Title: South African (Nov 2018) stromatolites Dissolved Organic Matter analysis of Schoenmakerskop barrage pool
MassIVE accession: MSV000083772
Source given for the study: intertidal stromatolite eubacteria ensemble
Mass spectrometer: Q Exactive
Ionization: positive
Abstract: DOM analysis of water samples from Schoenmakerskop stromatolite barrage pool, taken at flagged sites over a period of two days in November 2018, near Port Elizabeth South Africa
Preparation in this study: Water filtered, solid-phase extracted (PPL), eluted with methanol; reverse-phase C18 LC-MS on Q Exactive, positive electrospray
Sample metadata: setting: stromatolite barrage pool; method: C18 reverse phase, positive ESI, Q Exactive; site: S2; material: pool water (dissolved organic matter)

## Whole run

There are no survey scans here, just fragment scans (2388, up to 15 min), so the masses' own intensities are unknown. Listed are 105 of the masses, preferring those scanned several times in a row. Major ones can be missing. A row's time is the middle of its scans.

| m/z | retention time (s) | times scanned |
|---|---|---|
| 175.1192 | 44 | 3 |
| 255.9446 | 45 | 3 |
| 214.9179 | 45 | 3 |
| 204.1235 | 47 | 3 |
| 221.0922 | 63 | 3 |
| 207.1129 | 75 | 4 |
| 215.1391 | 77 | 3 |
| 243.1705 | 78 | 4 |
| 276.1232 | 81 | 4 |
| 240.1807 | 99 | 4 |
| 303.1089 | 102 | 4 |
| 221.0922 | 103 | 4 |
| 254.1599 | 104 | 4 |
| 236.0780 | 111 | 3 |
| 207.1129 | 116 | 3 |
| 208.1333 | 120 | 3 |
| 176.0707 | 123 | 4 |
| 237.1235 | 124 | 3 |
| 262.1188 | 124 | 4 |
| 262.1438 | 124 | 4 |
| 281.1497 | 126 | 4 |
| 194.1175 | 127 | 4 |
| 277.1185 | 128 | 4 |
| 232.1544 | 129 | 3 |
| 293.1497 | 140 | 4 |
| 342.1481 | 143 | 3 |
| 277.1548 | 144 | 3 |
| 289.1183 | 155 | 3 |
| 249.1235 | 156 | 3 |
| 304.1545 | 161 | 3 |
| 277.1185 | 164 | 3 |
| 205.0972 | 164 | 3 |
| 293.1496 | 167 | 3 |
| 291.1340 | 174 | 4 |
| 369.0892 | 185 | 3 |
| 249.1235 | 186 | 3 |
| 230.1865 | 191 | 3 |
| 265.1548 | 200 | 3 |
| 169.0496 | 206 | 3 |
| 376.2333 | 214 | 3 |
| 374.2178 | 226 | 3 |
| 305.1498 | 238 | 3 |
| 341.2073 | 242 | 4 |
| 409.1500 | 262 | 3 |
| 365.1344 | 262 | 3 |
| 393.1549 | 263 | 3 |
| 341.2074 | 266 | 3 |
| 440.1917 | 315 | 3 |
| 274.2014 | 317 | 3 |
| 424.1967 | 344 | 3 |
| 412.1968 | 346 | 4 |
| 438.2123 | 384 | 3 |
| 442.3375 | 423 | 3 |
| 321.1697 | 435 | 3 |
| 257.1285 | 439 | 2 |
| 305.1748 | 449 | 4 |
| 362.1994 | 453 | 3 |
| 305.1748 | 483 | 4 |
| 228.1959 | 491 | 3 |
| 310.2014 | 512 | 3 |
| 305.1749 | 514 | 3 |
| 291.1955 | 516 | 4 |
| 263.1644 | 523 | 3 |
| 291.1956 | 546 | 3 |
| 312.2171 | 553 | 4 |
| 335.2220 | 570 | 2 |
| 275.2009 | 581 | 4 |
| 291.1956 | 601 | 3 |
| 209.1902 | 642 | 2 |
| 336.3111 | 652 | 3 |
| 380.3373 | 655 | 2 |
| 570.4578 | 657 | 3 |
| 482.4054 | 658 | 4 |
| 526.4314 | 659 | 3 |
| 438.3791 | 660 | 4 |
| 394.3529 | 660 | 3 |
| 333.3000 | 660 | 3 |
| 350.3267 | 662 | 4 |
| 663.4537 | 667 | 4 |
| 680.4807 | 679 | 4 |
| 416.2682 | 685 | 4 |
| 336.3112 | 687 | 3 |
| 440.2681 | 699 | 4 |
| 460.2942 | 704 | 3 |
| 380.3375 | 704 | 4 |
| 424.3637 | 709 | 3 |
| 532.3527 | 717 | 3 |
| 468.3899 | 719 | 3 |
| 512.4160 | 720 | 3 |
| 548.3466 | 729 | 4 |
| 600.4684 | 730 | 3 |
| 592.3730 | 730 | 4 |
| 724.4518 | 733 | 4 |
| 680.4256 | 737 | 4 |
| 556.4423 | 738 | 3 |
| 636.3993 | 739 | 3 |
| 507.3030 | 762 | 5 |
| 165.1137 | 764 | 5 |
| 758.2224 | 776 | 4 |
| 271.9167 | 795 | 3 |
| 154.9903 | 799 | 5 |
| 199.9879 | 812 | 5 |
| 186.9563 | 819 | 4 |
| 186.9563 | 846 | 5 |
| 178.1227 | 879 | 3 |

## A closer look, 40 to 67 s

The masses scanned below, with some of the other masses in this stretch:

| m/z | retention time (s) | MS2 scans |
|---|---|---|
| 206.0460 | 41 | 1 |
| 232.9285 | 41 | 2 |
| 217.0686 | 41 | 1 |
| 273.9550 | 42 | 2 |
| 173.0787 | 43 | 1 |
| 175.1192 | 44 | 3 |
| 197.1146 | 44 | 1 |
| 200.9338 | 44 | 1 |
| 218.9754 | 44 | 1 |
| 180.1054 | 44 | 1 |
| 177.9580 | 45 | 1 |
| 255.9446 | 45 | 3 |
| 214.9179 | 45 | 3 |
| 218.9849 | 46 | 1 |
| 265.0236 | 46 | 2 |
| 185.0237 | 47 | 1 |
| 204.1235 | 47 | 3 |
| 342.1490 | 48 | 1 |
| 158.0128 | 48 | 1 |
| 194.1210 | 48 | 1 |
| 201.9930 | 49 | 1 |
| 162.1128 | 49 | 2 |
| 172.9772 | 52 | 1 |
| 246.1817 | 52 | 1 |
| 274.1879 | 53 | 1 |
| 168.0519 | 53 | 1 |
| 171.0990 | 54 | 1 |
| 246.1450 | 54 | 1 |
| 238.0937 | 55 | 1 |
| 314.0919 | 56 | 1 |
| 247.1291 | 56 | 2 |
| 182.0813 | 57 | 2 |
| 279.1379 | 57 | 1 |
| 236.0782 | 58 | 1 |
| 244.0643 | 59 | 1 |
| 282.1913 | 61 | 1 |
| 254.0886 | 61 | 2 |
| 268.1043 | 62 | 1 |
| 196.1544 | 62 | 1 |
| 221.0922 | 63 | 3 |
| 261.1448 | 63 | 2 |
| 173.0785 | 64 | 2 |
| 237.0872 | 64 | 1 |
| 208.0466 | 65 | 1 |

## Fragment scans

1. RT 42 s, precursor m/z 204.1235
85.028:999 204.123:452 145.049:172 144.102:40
Composition C9H18NO4+; not identified further. Class: Carboxylic acids and derivatives.
Annotated peaks:
- m/z 85.028 C4H5O2+
- m/z 145.049 C6H9O4+ (C3H9N lost)
- m/z 204.123 C9H18NO4+ precursor

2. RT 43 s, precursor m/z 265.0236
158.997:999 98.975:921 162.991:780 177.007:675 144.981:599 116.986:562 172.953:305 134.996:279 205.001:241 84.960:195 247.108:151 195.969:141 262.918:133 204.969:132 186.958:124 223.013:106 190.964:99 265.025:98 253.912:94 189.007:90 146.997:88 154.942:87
Likely calcium adduct ion: CaC7H13O8+.

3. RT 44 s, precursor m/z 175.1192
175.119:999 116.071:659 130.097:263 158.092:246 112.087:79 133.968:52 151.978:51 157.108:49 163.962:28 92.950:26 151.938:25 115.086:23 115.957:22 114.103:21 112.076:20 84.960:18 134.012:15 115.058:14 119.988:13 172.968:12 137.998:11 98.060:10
Likely Arginine, NC(N)=NCCCC(N)C(=O)O (C6H14N4O2, [M+H]+). Class: Carboxylic acids and derivatives.
Annotated peaks:
- m/z 112.087 C5H10N3+ (CH5NO2 lost)
- m/z 116.071 C5H10NO2+ (CH5N3 lost)
- m/z 130.097 C5H12N3O+ (CH3NO lost)
- m/z 157.108 C6H13N4O+ (H2O lost)
- m/z 158.092 C6H12N3O2+ (NH3 lost)
- m/z 175.119 C6H15N4O2+ precursor
Ranked candidates for C6H14N4O2 [M+H]+:
- Arginine, NC(N)=NCCCC(N)C(=O)O, p=0.86
- none of these, p=0.14

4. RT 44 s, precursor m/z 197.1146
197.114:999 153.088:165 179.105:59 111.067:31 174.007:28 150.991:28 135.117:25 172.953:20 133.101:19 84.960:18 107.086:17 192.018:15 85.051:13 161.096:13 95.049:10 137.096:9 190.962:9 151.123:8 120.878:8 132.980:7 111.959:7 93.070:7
Best ion formula, uncertain: C7H13N6O+. This spectrum alone may not be enough to confirm it.

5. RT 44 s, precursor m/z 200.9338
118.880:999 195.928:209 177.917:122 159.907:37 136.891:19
Reads as inorganic or metal-containing ion.

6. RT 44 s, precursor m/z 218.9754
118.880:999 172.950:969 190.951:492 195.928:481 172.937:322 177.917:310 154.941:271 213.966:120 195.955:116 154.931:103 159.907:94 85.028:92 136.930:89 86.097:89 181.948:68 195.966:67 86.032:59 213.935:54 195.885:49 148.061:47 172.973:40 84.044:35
Formula: undetermined. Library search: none.

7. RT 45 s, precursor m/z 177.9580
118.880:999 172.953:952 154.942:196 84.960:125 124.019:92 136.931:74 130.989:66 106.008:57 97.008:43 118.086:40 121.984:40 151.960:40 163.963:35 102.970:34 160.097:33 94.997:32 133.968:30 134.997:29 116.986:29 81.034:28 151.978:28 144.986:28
Reads as inorganic or metal-containing ion.

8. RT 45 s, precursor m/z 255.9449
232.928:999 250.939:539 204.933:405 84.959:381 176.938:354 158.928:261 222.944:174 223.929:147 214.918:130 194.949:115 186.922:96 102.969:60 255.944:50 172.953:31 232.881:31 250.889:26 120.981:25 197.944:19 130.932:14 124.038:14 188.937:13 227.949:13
Reads as inorganic or metal-containing ion.

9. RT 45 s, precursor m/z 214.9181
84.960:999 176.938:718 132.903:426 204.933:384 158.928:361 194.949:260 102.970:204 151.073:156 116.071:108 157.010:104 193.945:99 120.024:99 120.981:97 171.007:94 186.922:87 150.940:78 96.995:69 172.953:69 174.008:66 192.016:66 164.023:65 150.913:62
Reads as inorganic or metal-containing ion. This scan alone may not settle the call.

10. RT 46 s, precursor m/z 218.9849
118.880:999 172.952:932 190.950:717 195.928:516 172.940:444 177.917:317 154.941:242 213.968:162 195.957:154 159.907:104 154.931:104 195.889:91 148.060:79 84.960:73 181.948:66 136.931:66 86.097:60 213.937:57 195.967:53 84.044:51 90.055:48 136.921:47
Reads as inorganic or metal-containing ion.

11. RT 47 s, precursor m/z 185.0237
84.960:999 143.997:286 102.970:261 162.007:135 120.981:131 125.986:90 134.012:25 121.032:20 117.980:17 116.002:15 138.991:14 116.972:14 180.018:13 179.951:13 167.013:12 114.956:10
Likely calcium adduct ion: CaC5H9N2O3+.

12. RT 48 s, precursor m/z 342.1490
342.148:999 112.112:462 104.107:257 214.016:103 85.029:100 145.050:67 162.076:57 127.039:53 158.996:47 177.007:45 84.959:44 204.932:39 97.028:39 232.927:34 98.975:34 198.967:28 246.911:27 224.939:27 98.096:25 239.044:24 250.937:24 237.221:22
Low-mass fragments fit 162.076 C6H12NO4+, 145.050 C6H9O4+, 127.039 C6H7O3+, 112.112 C7H14N+, 104.107 C5H14NO+, 98.096 C6H12N+, 97.028 C5H5O2+, 85.029 C4H5O2+. Ranked ion formulas (unconfirmed): C23H20NO2+ 0.24. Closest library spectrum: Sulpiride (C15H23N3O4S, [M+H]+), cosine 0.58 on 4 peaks; too weak to name it.

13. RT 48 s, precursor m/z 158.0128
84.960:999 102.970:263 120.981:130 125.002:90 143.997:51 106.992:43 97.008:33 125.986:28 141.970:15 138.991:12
Reads as inorganic or metal-containing ion.

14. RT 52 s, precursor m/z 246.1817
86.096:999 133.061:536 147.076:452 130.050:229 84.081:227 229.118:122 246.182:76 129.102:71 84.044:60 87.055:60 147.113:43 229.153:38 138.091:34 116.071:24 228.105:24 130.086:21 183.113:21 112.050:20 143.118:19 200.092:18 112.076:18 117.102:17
Ion C11H24N3O3+, likely [M+H]+ of C11H23N3O3; structure open. Class: Carboxylic acids and derivatives.
Annotated peaks:
- m/z 84.044 C4H6NO+
- m/z 84.081 C5H10N+
- m/z 86.096 C5H12N+
- m/z 87.055 C3H7N2O+
- m/z 129.102 C6H13N2O+
- m/z 130.050 C5H8NO3+
- m/z 133.061 C4H9N2O3+
- m/z 147.076 C5H11N2O3+ (C6H13N lost)
- m/z 147.113 C6H15N2O2+ (C5H9NO lost)
- m/z 246.182 C11H24N3O3+ precursor

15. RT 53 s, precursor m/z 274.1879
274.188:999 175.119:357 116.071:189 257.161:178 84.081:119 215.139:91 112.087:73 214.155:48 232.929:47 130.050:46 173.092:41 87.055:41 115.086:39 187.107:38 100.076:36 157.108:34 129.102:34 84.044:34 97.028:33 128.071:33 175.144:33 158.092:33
Best ion formula, uncertain: C11H24N5O3+. Class: Carboxylic acids and derivatives.
Annotated peaks:
- m/z 84.044 C4H6NO+
- m/z 84.081 C5H10N+
- m/z 87.055 C3H7N2O+
- m/z 97.028 C5H5O2+
- m/z 100.076 C5H10NO+
- m/z 112.087 C5H10N3+
- m/z 115.086 C5H11N2O+
- m/z 116.071 C5H10NO2+
- m/z 128.071 C6H10NO2+
- m/z 129.102 C6H13N2O+
- m/z 130.050 C5H8NO3+
- m/z 157.108 C6H13N4O+
- m/z 158.092 C6H12N3O2+
- m/z 173.092 C7H13N2O3+
- m/z 175.119 C6H15N4O2+ (C5H9NO lost)
- m/z 175.144 C8H19N2O2+ (C3H5N3O lost)
- m/z 187.107 C8H15N2O3+ (C3H9N3 lost)
- m/z 214.155 C10H20N3O2+ (CH4N2O lost)
- m/z 215.139 C10H19N2O3+ (CH5N3 lost)
- m/z 257.161 C11H21N4O3+ (NH3 lost)
- m/z 274.188 C11H24N5O3+ precursor
Ranked candidates for C11H23N5O3 [M+H]+:
- NCCCCC(=O)NC(CCCN=C(N)N)C(=O)O, p=0.19
- Arg-Val, CC(C)C(NC(=O)C(N)CCCNC(=N)N)C(=O)O, p=0.14
- Valylarginine, CC(C)C(N)C(=O)NC(CCCNC(=N)N)C(=O)O, p=0.05
- none of these, p=0.62

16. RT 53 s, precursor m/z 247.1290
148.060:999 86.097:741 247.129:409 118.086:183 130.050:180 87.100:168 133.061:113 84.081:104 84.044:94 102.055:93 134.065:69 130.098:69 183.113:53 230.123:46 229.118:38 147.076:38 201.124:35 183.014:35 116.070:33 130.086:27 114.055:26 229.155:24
Ion C10H19N2O5+, likely [M+H]+ of C10H18N2O5; structure open. Class: Carboxylic acids and derivatives.
Annotated peaks:
- m/z 84.044 C4H6NO+
- m/z 84.081 C5H10N+
- m/z 86.097 C5H12N+
- m/z 102.055 C4H8NO2+
- m/z 118.086 C5H12NO2+
- m/z 130.050 C5H8NO3+
- m/z 133.061 C4H9N2O3+
- m/z 148.060 C5H10NO4+ (C5H9NO lost)
- m/z 183.113 C9H15N2O2+ (CH2O2 + H2O lost)
- m/z 247.129 C10H19N2O5+ precursor

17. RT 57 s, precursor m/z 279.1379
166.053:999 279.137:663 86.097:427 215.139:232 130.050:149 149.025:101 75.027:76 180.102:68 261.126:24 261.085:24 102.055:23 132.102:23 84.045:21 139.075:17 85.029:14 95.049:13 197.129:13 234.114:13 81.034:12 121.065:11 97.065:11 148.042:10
Ion C11H23N2O4S+, likely [M+H]+ of C11H22N2O4S; structure open. Class: Carboxylic acids and derivatives.
Annotated peaks:
- m/z 75.027 C3H7S+
- m/z 86.097 C5H12N+
- m/z 130.050 C5H8NO3+
- m/z 166.053 C5H12NO3S+
- m/z 180.102 C10H14NO2+
- m/z 215.139 C10H19N2O3+ (CH4OS lost)
- m/z 279.137 C11H23N2O4S+ precursor
Ranked candidates for C11H22N2O4S [M+H]+:
- Ile-Met(O), CCC(C)C(N)C(=O)NC(CC[S+](C)[O-])C(=O)O, p=0.39
- CC(C)CC(N)C(=O)NC(CCS(C)=O)C(=O)O, p=0.18
- none of these, p=0.43

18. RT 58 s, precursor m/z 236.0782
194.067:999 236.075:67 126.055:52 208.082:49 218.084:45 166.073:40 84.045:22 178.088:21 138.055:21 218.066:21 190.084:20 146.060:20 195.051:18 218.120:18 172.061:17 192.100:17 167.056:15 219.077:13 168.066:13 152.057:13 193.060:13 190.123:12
Ion C9H10N5O3+, likely [M+H]+ of C9H9N5O3; structure open. Class: Pteridines and derivatives.
Annotated peaks:
- m/z 126.055 C6H8NO2+
- m/z 166.073 C6H8N5O+ (C3H2O2 lost)
- m/z 194.067 C7H8N5O2+ (C2H2O lost)
- m/z 208.082 C8H10N5O2+ (CO lost)
- m/z 236.075 C9H10N5O3+ precursor
Ranked candidates for C9H9N5O3 [M+H]+:
- CC(=O)Cc1nc2nc(N)[nH]c(=O)c2[nH]c1=O (in silico), p=0.09
- CC(=O)C(=O)C1=Nc2c(nc(N)[nH]c2=O)NC1, p=0.04
- 2-amino-6-(2-oxopropyl)-3,8-dihydropteridine-4,7-dione, CC(=O)Cc1nc2c(=O)[nH]c(N)nc2[nH]c1=O, p=0.03
- none of these, p=0.84

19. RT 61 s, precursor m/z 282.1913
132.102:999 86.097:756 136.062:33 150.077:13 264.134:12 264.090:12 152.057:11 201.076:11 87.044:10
Ion C12H28NO6+, likely [M+H]+ of C12H27NO6; structure open.
Annotated peaks:
- m/z 86.097 C5H12N+
- m/z 132.102 C6H14NO2+
Ranked candidates for C12H27NO6 [M+H]+:
- OCCOCCOCCOCCN(CCO)CCO, p=0.12
- OCCOCCNCCOCCOCCOCCO, p=0.06
- none of these, p=0.82

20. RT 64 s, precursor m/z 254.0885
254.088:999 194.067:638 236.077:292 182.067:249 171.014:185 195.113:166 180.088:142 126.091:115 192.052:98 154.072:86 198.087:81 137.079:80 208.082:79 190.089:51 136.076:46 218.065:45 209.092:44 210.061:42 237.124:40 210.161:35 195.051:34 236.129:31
Ion C9H12N5O4+, likely [M+H]+ of C9H11N5O4; structure open. Class: Pteridines and derivatives.
Annotated peaks:
- m/z 126.091 C7H12NO+
- m/z 154.072 C5H8N5O+
- m/z 171.014 C4H3N4O4+ (C5H9N lost)
- m/z 180.088 C7H10N5O+ (C2H2O3 lost)
- m/z 182.067 C6H8N5O2+ (C3H4O2 lost)
- m/z 192.052 C7H6N5O2+ (C2H6O2 lost)
- m/z 194.067 C7H8N5O2+ (C2H4O2 lost)
- m/z 195.051 C7H7N4O3+ (C2H5NO lost)
- m/z 198.087 C8H12N3O3+ (CN2O lost)
- m/z 208.082 C8H10N5O2+ (CH2O2 lost)
- m/z 210.061 C7H8N5O3+ (C2H4O lost)
- m/z 254.088 C9H12N5O4+ precursor

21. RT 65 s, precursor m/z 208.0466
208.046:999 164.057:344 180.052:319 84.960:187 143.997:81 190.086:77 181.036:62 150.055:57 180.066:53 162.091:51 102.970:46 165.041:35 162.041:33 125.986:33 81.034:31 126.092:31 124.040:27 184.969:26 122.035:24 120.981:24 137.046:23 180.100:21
Tentatively Pterin-6-carboxylic acid, N=c1nc(O)c2nc(C(=O)O)cnc2[nH]1 or a related isomer (C7H5N5O3, [M+H]+).
Annotated peaks:
- m/z 122.035 C5H4N3O+ (C2H2N2O2 lost)
- m/z 137.046 C5H5N4O+ (C2HNO2 lost)
- m/z 162.041 C6H4N5O+ (CH2O2 lost)
- m/z 164.057 C6H6N5O+ (CO2 lost)
- m/z 165.041 C6H5N4O2+ (HNCO lost)
- m/z 180.052 C6H6N5O2+ (CO lost)
- m/z 181.036 C6H5N4O3+ (HCN lost)
- m/z 208.046 C7H6N5O3+ precursor
Ranked candidates for C7H5N5O3 [M+H]+:
- Pterin-6-carboxylic acid, N=c1nc(O)c2nc(C(=O)O)cnc2[nH]1, p=0.24
- 2-amino-4-hydroxypteridine-7-carboxylic acid, Nc1nc(O)c2ncc(C(=O)O)nc2n1, p=0.13
- none of these, p=0.63

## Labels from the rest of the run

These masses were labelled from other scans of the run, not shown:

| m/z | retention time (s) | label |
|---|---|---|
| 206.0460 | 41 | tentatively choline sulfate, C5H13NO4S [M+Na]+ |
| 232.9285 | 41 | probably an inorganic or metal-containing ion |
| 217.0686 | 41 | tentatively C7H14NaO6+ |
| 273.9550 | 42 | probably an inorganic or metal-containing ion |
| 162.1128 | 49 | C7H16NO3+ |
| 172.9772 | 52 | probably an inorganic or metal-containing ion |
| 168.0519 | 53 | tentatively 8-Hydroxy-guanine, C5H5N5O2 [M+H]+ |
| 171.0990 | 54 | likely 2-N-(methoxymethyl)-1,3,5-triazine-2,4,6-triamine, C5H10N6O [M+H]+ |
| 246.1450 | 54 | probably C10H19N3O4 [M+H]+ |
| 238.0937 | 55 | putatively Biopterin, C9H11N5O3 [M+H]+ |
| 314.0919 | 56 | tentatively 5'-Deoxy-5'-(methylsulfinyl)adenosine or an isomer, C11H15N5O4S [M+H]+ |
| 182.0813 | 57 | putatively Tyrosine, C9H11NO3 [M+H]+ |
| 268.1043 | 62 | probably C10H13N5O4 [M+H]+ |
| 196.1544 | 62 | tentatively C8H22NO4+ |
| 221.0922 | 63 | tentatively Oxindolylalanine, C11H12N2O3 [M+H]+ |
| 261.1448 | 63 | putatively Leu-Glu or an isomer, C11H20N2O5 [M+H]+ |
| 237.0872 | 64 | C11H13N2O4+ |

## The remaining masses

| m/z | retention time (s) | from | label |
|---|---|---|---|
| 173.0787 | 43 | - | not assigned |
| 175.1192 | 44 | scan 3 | likely Arginine, C6H14N4O2 [M+H]+ |
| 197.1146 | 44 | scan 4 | tentatively C7H13N6O+ |
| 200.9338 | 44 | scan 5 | probably an inorganic or metal-containing ion |
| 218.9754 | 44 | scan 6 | not assigned |
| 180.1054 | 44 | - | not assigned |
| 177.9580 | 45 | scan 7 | probably an inorganic or metal-containing ion |
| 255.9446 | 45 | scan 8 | probably an inorganic or metal-containing ion |
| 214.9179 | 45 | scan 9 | probably an inorganic or metal-containing ion |
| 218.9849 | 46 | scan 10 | probably an inorganic or metal-containing ion |
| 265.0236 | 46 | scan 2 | probably a calcium adduct ion |
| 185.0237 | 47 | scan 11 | probably a calcium adduct ion |
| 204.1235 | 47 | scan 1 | C9H18NO4+ |
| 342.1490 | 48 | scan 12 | not assigned |
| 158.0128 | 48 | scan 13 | probably an inorganic or metal-containing ion |
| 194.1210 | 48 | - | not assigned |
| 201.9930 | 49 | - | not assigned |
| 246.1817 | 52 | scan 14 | probably C11H23N3O3 [M+H]+ |
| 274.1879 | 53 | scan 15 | tentatively C11H24N5O3+ |
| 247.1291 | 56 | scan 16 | probably C10H18N2O5 [M+H]+ |
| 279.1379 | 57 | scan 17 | probably C11H22N2O4S [M+H]+ |
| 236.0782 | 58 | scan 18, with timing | probably [M+H-H2O]+ of the molecule that gives 254.0886 (C9H11N5O4) |
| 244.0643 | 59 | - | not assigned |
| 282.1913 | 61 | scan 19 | probably C12H27NO6 [M+H]+ |
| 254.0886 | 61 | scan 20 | probably C9H11N5O4 [M+H]+ |
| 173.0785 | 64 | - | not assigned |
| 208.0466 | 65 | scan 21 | tentatively Pterin-6-carboxylic acid or an isomer, C7H5N5O3 [M+H]+ |

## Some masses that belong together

- At 61 s, 2 masses probably come from one molecule, C9H11N5O4: 254.0886 [M+H]+ and 236.0782 [M+H-H2O]+.